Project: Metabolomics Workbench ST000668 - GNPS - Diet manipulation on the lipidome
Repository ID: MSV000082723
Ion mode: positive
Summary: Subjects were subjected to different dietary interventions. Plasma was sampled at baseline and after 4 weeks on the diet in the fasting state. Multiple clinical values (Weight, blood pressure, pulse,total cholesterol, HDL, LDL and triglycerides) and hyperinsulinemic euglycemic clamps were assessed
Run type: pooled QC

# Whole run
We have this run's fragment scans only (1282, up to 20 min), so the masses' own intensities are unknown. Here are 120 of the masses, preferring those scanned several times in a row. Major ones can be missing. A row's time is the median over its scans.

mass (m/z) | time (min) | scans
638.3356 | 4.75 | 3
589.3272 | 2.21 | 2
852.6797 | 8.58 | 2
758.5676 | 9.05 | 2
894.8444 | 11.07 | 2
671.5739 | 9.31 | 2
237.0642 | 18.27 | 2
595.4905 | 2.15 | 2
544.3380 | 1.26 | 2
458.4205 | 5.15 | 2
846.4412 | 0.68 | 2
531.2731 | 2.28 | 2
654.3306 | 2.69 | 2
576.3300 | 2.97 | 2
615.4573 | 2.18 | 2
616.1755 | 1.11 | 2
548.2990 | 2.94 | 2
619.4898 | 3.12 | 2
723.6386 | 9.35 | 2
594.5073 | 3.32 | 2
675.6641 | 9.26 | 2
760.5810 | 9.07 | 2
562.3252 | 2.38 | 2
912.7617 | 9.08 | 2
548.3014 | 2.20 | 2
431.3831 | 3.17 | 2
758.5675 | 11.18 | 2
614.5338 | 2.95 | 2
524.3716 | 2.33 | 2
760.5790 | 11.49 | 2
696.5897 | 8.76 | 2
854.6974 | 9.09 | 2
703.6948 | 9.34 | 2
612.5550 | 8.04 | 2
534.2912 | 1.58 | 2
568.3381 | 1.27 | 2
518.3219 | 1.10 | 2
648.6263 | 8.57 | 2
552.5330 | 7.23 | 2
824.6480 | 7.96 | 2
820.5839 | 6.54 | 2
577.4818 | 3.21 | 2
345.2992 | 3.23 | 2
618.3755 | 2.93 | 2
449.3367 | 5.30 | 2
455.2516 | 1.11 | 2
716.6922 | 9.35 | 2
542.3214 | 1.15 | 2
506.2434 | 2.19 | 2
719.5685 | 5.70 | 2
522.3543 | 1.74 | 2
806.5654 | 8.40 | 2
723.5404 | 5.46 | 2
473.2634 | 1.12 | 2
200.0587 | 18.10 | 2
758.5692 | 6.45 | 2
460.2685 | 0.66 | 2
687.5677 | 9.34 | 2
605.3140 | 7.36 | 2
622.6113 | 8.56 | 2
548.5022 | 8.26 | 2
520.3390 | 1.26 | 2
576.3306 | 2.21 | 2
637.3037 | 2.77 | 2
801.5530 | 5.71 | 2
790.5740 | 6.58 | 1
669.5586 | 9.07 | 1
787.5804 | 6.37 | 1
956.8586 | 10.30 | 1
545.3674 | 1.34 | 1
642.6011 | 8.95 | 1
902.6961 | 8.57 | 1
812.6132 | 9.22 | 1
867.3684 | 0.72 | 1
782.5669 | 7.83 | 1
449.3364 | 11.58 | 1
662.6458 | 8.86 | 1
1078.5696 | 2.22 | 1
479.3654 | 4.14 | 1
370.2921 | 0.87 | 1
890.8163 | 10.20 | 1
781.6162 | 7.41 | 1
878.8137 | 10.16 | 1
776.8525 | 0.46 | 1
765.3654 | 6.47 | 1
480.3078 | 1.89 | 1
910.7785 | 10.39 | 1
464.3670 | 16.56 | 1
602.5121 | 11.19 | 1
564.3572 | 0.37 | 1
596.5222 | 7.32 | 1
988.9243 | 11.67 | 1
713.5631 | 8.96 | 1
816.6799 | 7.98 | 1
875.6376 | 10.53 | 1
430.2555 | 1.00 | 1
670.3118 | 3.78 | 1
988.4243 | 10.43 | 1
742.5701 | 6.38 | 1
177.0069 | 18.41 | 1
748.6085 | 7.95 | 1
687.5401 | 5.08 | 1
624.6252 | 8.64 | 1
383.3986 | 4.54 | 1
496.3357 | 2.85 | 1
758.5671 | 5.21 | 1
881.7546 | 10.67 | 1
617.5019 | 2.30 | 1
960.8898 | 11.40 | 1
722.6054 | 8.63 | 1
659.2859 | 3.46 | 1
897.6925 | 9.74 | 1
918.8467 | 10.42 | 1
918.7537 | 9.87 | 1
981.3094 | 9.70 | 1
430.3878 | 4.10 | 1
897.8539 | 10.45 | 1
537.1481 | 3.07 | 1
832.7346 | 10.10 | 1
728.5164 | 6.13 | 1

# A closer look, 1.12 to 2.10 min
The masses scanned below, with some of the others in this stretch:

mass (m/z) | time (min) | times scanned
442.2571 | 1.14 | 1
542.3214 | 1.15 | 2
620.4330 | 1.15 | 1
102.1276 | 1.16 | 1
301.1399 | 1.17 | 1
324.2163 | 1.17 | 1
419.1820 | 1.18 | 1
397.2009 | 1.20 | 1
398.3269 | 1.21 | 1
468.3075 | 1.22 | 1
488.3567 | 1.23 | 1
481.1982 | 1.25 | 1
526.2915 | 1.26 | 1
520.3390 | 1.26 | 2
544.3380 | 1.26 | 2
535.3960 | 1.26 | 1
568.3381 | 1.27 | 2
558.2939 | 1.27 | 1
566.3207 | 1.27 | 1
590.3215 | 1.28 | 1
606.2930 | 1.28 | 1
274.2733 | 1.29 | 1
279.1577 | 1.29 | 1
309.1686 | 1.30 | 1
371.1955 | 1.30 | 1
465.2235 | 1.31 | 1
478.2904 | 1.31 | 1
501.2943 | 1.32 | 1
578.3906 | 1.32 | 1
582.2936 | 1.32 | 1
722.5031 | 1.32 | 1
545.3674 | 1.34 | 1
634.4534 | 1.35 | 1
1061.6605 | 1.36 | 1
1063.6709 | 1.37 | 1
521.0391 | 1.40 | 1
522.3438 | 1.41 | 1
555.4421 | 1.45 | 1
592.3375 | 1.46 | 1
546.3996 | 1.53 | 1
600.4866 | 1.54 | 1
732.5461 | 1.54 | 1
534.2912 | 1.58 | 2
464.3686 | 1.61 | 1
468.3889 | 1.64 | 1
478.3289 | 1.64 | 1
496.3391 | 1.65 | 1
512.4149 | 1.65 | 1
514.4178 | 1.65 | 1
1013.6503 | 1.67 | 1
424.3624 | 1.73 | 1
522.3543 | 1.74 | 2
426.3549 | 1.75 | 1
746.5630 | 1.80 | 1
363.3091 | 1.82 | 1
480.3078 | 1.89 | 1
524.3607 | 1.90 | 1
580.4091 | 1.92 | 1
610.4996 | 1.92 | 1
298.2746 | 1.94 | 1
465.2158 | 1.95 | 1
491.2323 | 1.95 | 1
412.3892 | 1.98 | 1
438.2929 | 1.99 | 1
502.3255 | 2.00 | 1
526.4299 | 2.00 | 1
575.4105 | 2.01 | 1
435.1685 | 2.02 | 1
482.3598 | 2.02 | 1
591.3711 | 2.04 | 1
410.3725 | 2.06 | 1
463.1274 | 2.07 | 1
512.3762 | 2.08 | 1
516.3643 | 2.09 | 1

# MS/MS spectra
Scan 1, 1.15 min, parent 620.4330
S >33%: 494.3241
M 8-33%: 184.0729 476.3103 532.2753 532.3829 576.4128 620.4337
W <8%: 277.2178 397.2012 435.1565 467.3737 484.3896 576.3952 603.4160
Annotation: Tentative composition C32H62NO10+. A better scan would help confirm this. Much of the strong signal is not assigned to this ion.

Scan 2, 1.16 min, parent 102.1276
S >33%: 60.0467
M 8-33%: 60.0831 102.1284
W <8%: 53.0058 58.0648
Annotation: Tentative composition C6H16N+. Much of the strong signal is not assigned to this ion.

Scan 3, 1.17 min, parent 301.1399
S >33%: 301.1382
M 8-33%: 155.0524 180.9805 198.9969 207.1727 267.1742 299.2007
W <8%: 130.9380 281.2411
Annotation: Composition C16H22NaO4+; not identified further. A better scan would help confirm this.

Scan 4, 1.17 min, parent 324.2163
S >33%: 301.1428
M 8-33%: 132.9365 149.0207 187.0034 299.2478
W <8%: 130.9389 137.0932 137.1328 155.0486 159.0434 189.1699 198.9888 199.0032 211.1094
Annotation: Tentative composition C18H30NO4+. A better scan would help confirm this. Much of the strong signal is not assigned to this ion.

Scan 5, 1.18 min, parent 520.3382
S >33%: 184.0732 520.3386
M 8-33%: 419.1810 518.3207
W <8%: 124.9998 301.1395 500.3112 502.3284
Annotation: Tentatively the lipid LPC 18:2 (C26H50NO7P, [M+H]+).
Assigned peaks:
184.0732 C5H15NO4P+
301.1395 C11H26O7P+
520.3386 C26H51NO7P+ (precursor)

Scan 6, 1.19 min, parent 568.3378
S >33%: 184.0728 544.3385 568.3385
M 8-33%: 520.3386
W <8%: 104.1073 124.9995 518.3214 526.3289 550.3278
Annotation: Lipid: LPC 22:6 (C30H50NO7P, [M+H]+).
Assigned peaks:
184.0728 C5H15NO4P+
518.3214 C26H49NO7P+
526.3289 C28H49NO6P+
550.3278 C30H49NO6P+
568.3385 C30H51NO7P+ (precursor)

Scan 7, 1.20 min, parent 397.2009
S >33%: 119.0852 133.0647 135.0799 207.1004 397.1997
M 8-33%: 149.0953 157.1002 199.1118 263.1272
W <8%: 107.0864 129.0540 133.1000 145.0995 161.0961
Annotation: Tentative composition C24H29O5+.
Assigned peaks:
107.0864 C8H11+
119.0852 C9H11+
129.0540 C6H9O3+
133.0647 C9H9O+
133.1000 C10H13+
135.0799 C9H11O+
149.0953 C10H13O+
157.1002 C12H13+
161.0961 C11H13O+
199.1118 C14H15O+
207.1004 C12H15O3+
263.1272 C15H19O4+
397.1997 C24H29O5+ (precursor)
Chance of each structure for C24H30O6 [M+H-H2O]+:
0.10 Dimethyldibenzylidene sorbitol, Cc1ccc(C2OC3COC(c4ccc(C)c(C)c4)OC3C(C(O)CO)O2)cc1C
0.03 Cc1cc(C)cc(C2OC3COC(c4cc(C)cc(C)c4)OC3C(C(O)CO)O2)c1
0.87 something else

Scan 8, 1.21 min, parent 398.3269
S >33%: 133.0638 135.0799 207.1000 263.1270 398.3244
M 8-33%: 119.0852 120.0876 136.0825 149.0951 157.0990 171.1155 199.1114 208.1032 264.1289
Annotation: Tentative composition C23H44NO4+.
Assigned peaks:
119.0852 C9H11+
133.0638 C9H9O+
135.0799 C9H11O+
149.0951 C10H13O+
171.1155 C13H15+
199.1114 C14H15O+
207.1000 C12H15O3+
398.3244 C23H44NO4+ (precursor)

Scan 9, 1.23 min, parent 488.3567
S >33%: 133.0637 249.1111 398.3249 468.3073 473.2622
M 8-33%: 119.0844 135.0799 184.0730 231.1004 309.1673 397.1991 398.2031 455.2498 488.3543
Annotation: Formula candidates: C26H50NO7+ 0.42. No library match.

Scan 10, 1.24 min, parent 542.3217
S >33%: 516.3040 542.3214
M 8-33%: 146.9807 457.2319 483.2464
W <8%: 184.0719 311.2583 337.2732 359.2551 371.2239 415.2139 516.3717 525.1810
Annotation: C26H50NNaO7P+; most likely C26H50NO7P as [M+Na]+. No structure assigned.
Assigned peaks:
146.9807 C2H5NaO4P+
311.2583 C19H35O3+
371.2239 C23H31O4+
457.2319 C21H39NaO7P+
483.2464 C23H41NaO7P+
542.3214 C26H50NNaO7P+ (precursor)

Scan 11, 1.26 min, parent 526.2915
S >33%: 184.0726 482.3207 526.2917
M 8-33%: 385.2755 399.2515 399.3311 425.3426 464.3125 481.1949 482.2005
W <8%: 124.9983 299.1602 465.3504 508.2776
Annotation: Composition C27H45NO7P+; not identified further.

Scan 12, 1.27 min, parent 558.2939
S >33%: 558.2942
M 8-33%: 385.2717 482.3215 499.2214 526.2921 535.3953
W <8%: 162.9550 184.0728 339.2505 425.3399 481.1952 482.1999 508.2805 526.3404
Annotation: Elutes with scan 5, and the two masses fit one molecule, C26H50NO7P, as [M+H]+ there and [M+K]+ here. From this scan alone: Mass differences fit C3H9N to 499.2214. No formula scored well. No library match.

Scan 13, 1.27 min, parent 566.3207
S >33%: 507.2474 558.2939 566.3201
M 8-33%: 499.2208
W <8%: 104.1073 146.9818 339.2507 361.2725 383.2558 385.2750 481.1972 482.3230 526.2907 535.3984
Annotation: Composition C28H50NNaO7P+; not identified further.

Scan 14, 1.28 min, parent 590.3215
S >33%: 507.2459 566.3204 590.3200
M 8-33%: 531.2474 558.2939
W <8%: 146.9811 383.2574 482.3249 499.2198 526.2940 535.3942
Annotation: Appears at about the same time as scan 6, and the two masses fit one molecule, C30H50NO7P, as [M+H]+ there and [M+Na]+ here. The ion is then C30H50NNaO7P+.

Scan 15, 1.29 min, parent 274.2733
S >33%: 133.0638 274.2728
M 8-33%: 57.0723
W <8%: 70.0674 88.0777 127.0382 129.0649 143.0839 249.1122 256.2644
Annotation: C16H36NO2+; most likely C16H32O2 as [M+NH4]+. No structure assigned.

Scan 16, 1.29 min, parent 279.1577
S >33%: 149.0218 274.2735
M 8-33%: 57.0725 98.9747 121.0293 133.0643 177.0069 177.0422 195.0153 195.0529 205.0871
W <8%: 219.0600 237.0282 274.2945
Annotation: C16H23O4+; most likely C16H22O4 as [M+H]+. No structure assigned. Much of the strong signal is not assigned to this ion.

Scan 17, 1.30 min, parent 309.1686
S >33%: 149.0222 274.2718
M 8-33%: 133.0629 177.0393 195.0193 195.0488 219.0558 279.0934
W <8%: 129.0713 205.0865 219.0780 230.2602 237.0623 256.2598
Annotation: Tentative composition C17H25O5+. Much of the strong signal is not assigned to this ion.

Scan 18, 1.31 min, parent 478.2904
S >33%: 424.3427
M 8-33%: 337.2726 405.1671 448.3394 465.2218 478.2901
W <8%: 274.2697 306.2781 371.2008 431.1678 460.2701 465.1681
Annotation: Tentative composition C23H45NO7P+. Much of the strong signal is not assigned to this ion.

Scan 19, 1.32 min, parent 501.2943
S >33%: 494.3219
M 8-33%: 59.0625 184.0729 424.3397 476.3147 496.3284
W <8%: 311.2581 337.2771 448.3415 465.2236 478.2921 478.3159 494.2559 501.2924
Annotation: Tentative composition C24H47NaO7P+. Another ion of the same compound would help confirm this. Much of the strong signal is not assigned to this ion.

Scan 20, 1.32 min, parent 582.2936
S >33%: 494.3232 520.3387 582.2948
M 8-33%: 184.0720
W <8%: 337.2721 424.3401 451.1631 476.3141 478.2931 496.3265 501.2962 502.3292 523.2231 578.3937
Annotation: Tentative composition C28H50KNO7P+. Another ion of the same compound would help confirm this. Much of the strong signal is not assigned to this ion.

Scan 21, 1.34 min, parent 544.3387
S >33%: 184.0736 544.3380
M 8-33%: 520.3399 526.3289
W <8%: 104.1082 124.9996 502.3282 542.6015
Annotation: Fragments are those of a lysophosphatidylcholine. Mass fits LPC 20:4, C28H50NO7P, as [M+H]+.
Assigned peaks:
184.0736 C5H15NO4P+
502.3282 C26H49NO6P+
526.3289 C28H49NO6P+
544.3380 C28H51NO7P+ (precursor)

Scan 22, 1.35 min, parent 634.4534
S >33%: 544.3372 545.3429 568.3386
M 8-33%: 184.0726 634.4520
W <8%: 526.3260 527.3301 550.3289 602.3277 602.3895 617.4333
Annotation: Tentative composition C33H64NO10+. A better scan would help confirm this. Much of the strong signal is not assigned to this ion.

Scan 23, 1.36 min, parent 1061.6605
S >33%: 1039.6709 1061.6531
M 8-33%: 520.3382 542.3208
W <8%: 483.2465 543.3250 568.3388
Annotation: Tentative composition C52H100N2NaO14P2+. A better scan would help confirm this.

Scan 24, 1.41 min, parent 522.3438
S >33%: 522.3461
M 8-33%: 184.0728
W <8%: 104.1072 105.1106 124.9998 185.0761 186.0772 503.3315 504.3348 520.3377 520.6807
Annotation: Mass differences fit H2O to 504.3348. By mass alone: 104.1072 C5H14NO+. No formula scored well. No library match.

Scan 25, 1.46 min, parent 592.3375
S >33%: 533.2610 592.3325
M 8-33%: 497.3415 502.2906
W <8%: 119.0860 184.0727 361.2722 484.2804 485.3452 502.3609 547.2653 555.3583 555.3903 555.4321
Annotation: Tentatively the lipid LPC 22:5 (C30H52NO7P, [M+Na]+). Another ion of the same compound would help confirm this.
Assigned peaks:
119.0860 C9H11+
533.2610 C27H43NaO7P+
592.3325 C30H52NNaO7P+ (precursor)

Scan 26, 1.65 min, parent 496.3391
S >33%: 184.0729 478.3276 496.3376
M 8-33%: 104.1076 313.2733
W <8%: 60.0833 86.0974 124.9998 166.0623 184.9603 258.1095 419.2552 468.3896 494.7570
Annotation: lysophosphatidylcholine; LPC 16:0; C24H50NO7P; [M+H]+.
Assigned peaks:
86.0974 C5H12N+
104.1076 C5H14NO+
124.9998 C2H6O4P+
184.0729 C5H15NO4P+
258.1095 C8H21NO6P+
313.2733 C19H37O3+
419.2552 C21H40O6P+
478.3276 C24H49NO6P+
496.3376 C24H51NO7P+ (precursor)

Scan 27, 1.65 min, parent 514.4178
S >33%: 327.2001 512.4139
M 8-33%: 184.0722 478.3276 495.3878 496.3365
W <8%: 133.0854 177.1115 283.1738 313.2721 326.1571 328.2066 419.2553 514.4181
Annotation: Tentative composition C26H58NO8+. The selected precursor is its M+2 isotope peak.

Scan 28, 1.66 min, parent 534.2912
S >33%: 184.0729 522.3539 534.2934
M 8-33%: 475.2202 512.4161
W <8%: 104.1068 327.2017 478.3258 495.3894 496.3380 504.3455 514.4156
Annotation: Appears at about the same time as scan 26, and together they fit one molecule, C24H50NO7P, as [M+H]+ there and [M+K]+ here. That would make the ion C24H50KNO7P+.

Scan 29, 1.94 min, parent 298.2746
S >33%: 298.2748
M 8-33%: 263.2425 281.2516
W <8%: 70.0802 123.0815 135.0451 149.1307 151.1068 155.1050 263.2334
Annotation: Tentative composition C18H36NO2+.

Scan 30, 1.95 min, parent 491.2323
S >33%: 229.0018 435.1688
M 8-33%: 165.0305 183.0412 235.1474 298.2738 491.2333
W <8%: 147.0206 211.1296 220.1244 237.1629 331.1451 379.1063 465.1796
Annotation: Tentative composition C23H41O7P2+.
Assigned peaks:
147.0206 C5H8O3P+
165.0305 C5H10O4P+
229.0018 C5H11O6P2+
235.1474 C18H19+
331.1451 C12H29O6P2+
379.1063 C15H25O7P2+
435.1688 C19H33O7P2+
491.2333 C23H41O7P2+ (precursor)

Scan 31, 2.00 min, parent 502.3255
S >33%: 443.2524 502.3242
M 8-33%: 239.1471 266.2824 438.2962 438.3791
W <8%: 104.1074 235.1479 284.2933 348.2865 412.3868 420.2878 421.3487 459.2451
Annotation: Tentative composition C24H50NNaO6P+.
Assigned peaks:
104.1074 C5H14NO+
235.1479 C18H19+
266.2824 C18H36N+
284.2933 C18H38NO+
420.2878 C21H43NO5P+
438.2962 C21H45NO6P+
443.2524 C21H41NaO6P+
502.3242 C24H50NNaO6P+ (precursor)

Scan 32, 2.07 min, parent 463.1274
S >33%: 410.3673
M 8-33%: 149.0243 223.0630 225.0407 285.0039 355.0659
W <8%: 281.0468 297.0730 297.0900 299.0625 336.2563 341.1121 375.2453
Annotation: Likely siloxane background ion.

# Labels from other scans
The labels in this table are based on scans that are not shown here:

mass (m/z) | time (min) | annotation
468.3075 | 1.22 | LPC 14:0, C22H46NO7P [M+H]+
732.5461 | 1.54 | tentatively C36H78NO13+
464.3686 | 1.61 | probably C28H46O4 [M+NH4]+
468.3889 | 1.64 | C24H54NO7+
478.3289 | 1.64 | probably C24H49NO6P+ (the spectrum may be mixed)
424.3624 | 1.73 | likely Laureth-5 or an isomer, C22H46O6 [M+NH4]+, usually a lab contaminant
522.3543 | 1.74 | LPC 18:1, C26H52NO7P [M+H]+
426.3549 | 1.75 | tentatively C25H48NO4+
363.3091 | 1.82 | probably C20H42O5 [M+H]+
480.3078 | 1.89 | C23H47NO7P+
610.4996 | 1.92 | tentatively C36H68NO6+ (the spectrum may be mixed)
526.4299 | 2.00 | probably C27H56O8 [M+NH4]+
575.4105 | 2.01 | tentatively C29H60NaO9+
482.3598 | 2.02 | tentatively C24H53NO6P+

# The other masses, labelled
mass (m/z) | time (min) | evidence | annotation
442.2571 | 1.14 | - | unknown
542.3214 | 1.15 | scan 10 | probably C26H50NO7P [M+Na]+
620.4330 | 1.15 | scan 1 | tentatively C32H62NO10+ (the spectrum may be mixed)
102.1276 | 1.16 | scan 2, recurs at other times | tentatively C6H16N+ (the spectrum may be mixed) (perhaps background, or a peak's tail)
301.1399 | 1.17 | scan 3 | probably C16H22NaO4+
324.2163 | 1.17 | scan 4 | tentatively C18H30NO4+ (the spectrum may be mixed)
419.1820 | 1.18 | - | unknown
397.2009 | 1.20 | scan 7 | tentatively C24H29O5+
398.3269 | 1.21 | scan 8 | tentatively C23H44NO4+
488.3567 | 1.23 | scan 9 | unknown
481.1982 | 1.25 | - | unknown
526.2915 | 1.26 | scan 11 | probably C27H45NO7P+
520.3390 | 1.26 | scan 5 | tentatively LPC 18:2, C26H50NO7P [M+H]+
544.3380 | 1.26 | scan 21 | LPC 20:4, C28H50NO7P [M+H]+
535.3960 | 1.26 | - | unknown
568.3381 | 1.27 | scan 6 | LPC 22:6, C30H50NO7P [M+H]+
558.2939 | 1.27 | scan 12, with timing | probably [M+K]+ of the molecule that gives 520.3390 (tentatively LPC 18:2)
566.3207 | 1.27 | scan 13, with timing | probably [M+Na]+ of the molecule that gives 544.3380 (LPC 20:4)
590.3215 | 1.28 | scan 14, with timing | probably [M+Na]+ of the molecule that gives 568.3381 (LPC 22:6)
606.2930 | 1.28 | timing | probably [M+K]+ of the molecule that gives 568.3381 (LPC 22:6)
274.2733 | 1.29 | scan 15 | probably C16H32O2 [M+NH4]+
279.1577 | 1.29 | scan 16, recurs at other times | probably C16H22O4 [M+H]+ (the spectrum may be mixed) (perhaps background, or a peak's tail)
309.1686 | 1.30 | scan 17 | tentatively C17H25O5+ (the spectrum may be mixed)
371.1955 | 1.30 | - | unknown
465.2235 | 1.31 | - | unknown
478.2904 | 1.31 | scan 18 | tentatively C23H45NO7P+ (the spectrum may be mixed)
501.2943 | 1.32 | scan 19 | tentatively C24H47NaO7P+ (the spectrum may be mixed)
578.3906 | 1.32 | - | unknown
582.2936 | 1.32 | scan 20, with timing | probably [M+K]+ of the molecule that gives 544.3380 (LPC 20:4)
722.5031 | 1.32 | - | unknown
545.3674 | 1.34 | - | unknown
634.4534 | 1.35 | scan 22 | tentatively C33H64NO10+ (the spectrum may be mixed)
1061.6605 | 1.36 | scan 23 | tentatively C52H100N2NaO14P2+
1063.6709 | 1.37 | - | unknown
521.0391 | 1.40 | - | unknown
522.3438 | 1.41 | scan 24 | unknown
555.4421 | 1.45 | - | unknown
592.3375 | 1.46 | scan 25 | tentatively LPC 22:5, C30H52NO7P [M+Na]+
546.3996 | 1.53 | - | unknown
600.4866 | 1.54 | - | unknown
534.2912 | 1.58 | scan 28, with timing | probably [M+K]+ of the molecule that gives 496.3391 (LPC 16:0)
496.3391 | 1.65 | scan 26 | LPC 16:0, C24H50NO7P [M+H]+
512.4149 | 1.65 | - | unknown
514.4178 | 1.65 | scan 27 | perhaps an isotope peak of C26H58NO8+
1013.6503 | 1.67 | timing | probably [2M+Na]+ of the molecule that gives 496.3391 (LPC 16:0)
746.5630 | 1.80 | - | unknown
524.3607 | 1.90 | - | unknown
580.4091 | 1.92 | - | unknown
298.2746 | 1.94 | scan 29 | tentatively C18H36NO2+
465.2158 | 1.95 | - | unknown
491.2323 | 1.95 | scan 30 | tentatively C23H41O7P2+
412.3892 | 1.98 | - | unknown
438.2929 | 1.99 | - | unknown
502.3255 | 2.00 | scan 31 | tentatively C24H50NNaO6P+
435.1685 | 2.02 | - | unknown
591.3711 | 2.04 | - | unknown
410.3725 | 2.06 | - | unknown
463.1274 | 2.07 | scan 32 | probably a siloxane background ion
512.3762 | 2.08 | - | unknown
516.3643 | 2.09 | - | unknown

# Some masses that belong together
- At 1.26 min, 2 masses probably come from one molecule, tentatively LPC 18:2 (C26H50NO7P): 520.3390 [M+H]+ and 558.2939 [M+K]+.
- At 1.26 min, 3 masses probably come from one molecule, LPC 20:4 (C28H50NO7P): 544.3380 [M+H]+, 566.3207 [M+Na]+ and 582.2936 [M+K]+.
- At 1.27 min, 3 masses probably come from one molecule, LPC 22:6 (C30H50NO7P): 568.3381 [M+H]+, 590.3215 [M+Na]+ and 606.2930 [M+K]+.
- At 1.65 min, 3 masses probably come from one molecule, LPC 16:0 (C24H50NO7P): 496.3391 [M+H]+, 534.2912 [M+K]+ and 1013.6503 [2M+Na]+.